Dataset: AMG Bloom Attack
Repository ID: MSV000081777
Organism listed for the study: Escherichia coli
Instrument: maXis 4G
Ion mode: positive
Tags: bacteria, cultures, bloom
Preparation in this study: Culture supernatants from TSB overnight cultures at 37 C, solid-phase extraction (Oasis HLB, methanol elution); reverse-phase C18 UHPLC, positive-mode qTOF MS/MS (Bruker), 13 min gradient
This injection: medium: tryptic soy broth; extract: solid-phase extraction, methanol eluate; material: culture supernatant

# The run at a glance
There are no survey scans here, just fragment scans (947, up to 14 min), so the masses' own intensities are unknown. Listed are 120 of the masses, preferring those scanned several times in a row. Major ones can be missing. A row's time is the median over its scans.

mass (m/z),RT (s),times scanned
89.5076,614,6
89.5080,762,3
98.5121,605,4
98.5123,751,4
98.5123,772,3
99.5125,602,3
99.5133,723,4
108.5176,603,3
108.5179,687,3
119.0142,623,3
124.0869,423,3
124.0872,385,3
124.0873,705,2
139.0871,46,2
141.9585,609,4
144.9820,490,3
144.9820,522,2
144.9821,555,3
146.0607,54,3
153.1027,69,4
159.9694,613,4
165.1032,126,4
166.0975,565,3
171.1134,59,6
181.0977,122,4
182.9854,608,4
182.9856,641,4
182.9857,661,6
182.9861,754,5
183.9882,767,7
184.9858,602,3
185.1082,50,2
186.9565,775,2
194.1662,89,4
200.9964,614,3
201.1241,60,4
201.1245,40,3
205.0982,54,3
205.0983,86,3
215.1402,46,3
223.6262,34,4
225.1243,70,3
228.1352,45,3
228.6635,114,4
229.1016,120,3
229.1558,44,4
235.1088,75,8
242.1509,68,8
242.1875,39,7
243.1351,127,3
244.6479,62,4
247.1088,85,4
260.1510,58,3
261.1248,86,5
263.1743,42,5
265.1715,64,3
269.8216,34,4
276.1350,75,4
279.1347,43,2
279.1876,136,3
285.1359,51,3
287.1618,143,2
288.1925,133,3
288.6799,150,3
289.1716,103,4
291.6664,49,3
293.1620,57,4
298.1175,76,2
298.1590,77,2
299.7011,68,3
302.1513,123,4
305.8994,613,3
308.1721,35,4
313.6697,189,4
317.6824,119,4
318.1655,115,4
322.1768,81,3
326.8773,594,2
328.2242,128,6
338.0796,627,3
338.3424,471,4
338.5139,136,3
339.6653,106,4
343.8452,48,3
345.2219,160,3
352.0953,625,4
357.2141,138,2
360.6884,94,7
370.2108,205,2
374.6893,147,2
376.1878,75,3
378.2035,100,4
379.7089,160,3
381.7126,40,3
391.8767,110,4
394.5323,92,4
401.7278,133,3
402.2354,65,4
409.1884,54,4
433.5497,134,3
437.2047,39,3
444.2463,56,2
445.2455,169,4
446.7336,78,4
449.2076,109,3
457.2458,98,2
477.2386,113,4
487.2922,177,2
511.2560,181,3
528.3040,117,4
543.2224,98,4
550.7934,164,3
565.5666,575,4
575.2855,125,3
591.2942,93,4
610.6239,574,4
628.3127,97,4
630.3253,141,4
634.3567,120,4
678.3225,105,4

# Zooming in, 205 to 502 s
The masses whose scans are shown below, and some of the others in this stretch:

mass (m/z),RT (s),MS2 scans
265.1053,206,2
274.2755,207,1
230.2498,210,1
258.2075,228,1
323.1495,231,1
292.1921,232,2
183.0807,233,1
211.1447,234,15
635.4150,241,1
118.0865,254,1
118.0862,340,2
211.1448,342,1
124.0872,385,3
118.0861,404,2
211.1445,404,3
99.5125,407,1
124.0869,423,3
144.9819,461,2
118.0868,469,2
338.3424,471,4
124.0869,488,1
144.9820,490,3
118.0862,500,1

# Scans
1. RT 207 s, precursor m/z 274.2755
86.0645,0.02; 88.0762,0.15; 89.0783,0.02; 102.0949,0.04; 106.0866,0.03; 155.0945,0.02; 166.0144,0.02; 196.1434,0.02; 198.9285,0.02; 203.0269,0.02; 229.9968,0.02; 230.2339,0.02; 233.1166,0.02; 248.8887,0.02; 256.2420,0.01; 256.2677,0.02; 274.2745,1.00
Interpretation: Likely formula C16H35NO2 ([M+H]+, ion C16H36NO2+).

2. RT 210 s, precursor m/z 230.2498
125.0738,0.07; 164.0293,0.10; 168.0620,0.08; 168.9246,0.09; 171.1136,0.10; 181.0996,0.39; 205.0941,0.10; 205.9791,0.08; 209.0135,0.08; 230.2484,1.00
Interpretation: Ion formula probably C14H32NO+. This scan alone may not settle the call.

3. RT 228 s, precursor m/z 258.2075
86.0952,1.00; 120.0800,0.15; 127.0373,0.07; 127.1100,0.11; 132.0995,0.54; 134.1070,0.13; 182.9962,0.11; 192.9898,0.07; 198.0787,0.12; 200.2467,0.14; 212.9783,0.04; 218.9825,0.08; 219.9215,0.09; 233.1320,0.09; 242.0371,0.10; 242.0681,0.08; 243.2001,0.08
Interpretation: Likely formula C14H27NO3 ([M+H]+, ion C14H28NO3+). Class: Carboxylic acids and derivatives.
Peak assignments:
86.0952 C5H12N+
120.0800 C8H10N+
127.0373 C6H7O3+
127.1100 C8H15O+

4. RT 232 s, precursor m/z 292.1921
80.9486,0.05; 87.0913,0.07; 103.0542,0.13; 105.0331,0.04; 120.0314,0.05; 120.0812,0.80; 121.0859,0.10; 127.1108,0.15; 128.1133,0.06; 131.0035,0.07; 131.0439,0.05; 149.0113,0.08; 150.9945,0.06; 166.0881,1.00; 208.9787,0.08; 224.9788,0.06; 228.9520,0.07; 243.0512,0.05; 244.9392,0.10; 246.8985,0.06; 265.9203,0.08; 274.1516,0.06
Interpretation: The ion is C17H26NO3+. This scan alone may not settle the call.

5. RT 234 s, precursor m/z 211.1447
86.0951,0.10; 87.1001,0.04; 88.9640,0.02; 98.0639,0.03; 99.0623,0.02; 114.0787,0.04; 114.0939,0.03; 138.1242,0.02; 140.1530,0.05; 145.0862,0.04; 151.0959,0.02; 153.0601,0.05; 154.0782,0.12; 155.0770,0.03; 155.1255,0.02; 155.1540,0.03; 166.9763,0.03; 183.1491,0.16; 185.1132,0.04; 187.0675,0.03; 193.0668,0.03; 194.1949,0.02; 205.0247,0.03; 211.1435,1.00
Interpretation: [M+H]+ of C11H18N2O2; a weak lead is Cyclo(proline-leucine), CC(C)CC1NC(=O)C2CCCN2C1=O or something close to it.

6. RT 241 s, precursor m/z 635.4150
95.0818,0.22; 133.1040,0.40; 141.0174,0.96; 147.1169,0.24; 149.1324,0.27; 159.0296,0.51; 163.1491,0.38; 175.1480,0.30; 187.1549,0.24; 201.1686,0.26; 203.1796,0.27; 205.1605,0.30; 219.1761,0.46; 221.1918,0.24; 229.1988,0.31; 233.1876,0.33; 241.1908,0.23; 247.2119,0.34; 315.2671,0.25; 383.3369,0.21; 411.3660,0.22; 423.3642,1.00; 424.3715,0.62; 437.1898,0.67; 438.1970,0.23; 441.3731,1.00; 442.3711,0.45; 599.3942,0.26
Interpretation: Ion formula probably C36H59O9+.

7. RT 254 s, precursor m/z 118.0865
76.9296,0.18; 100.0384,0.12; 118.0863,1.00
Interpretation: Ion formula probably C5H12NO2+. This scan alone may not settle the call.

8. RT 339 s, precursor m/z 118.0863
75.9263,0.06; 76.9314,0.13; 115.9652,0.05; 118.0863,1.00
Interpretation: Ion formula probably C5H12NO2+.

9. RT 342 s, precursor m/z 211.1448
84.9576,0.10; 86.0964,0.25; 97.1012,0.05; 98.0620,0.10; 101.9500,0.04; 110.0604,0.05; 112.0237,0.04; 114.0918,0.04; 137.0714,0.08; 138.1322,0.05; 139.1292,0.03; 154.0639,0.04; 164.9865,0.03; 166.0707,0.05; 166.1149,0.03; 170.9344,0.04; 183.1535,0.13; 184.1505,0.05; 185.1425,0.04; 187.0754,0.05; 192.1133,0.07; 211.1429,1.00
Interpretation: Ion formula probably C11H19N2O2+.

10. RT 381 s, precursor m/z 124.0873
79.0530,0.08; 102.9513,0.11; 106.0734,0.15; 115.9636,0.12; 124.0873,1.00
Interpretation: The ion is C6H10N3+. This scan alone may not settle the call.

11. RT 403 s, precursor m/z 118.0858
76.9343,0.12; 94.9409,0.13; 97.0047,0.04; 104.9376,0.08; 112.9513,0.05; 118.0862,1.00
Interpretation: The ion is C5H12NO2+. This scan alone may not settle the call.

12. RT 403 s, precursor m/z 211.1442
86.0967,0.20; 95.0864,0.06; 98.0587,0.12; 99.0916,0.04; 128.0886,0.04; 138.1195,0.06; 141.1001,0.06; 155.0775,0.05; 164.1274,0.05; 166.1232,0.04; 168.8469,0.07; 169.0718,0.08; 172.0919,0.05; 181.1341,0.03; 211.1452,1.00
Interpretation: Ion formula probably C11H19N2O2+.
Peak assignments:
86.0967 C5H12N+
95.0864 C7H11+
98.0587 C5H8NO+
99.0916 C5H11N2+
166.1232 C10H16NO+ loss of CH3NO
181.1341 C10H17N2O+ loss of CH2O
211.1452 C11H19N2O2+ precursor

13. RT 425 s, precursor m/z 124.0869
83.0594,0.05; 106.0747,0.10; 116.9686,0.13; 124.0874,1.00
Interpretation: The ion is C6H10N3+. This scan alone may not settle the call.

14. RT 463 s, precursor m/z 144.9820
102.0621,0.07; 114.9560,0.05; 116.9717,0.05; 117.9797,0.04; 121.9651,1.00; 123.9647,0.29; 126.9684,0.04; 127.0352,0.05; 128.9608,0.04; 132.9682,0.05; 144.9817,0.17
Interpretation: Reads as inorganic or metal-containing ion.

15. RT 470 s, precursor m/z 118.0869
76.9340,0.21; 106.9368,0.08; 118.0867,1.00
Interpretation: Ion formula probably C5H12NO2+. This scan alone may not settle the call.

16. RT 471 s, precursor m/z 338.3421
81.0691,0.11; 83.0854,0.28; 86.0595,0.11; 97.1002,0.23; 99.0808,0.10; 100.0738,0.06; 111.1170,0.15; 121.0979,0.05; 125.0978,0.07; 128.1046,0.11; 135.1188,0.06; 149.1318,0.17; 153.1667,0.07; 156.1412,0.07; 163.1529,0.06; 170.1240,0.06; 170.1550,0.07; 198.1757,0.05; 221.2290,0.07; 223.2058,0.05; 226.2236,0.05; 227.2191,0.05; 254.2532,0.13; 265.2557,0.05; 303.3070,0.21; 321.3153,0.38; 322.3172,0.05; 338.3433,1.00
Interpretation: Probably FA 22:1 amide, C22H43NO, as [M+H]+.
Peak assignments:
81.0691 C6H9+
83.0854 C6H11+
86.0595 C4H8NO+
97.1002 C7H13+
99.0808 C6H11O+
100.0738 C5H10NO+
111.1170 C8H15+
149.1318 C11H17+
170.1550 C10H20NO+
223.2058 C15H27O+
303.3070 C22H39+ loss of H2O + NH3
321.3153 C22H41O+ loss of NH3
338.3433 C22H44NO+ precursor

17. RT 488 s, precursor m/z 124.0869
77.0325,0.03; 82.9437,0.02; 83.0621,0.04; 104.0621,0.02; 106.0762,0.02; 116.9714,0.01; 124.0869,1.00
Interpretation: The ion is C6H10N3+. This scan alone may not settle the call.

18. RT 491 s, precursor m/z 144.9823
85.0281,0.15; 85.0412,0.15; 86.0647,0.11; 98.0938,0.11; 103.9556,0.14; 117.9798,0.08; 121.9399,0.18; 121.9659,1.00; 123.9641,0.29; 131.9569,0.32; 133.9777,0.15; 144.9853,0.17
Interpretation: Reads as inorganic or metal-containing ion.

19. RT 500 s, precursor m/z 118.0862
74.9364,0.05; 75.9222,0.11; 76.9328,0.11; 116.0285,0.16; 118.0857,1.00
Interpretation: Ion formula probably C5H12NO2+.

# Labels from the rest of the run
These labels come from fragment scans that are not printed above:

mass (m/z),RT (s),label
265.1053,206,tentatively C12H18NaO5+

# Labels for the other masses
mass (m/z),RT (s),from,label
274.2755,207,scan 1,probably C16H35NO2 [M+H]+
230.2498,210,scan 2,tentatively C14H32NO+
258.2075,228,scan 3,probably C14H27NO3 [M+H]+
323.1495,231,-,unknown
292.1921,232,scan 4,probably C17H26NO3+
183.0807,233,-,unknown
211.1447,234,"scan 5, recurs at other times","tentatively Cyclo(proline-leucine) or an isomer, C11H18N2O2 [M+H]+ (perhaps background, or a peak's tail)"
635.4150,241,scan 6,tentatively C36H59O9+
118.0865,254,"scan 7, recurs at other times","tentatively C5H12NO2+ (perhaps background, or a peak's tail)"
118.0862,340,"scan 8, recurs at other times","tentatively C5H12NO2+ (perhaps background, or a peak's tail)"
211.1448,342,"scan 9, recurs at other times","tentatively C11H19N2O2+ (perhaps background, or a peak's tail)"
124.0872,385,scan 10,probably C6H10N3+
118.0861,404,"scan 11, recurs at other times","probably C5H12NO2+ (perhaps background, or a peak's tail)"
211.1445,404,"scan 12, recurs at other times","tentatively C11H19N2O2+ (perhaps background, or a peak's tail)"
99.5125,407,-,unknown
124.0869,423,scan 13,probably C6H10N3+
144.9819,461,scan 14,probably an inorganic or metal-containing ion
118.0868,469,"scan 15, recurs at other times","tentatively C5H12NO2+ (perhaps background, or a peak's tail)"
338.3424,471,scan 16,"likely FA 22:1 amide, C22H43NO [M+H]+, usually a lab contaminant"
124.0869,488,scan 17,probably C6H10N3+
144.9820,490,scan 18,probably an inorganic or metal-containing ion
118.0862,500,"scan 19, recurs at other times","tentatively C5H12NO2+ (perhaps background, or a peak's tail)"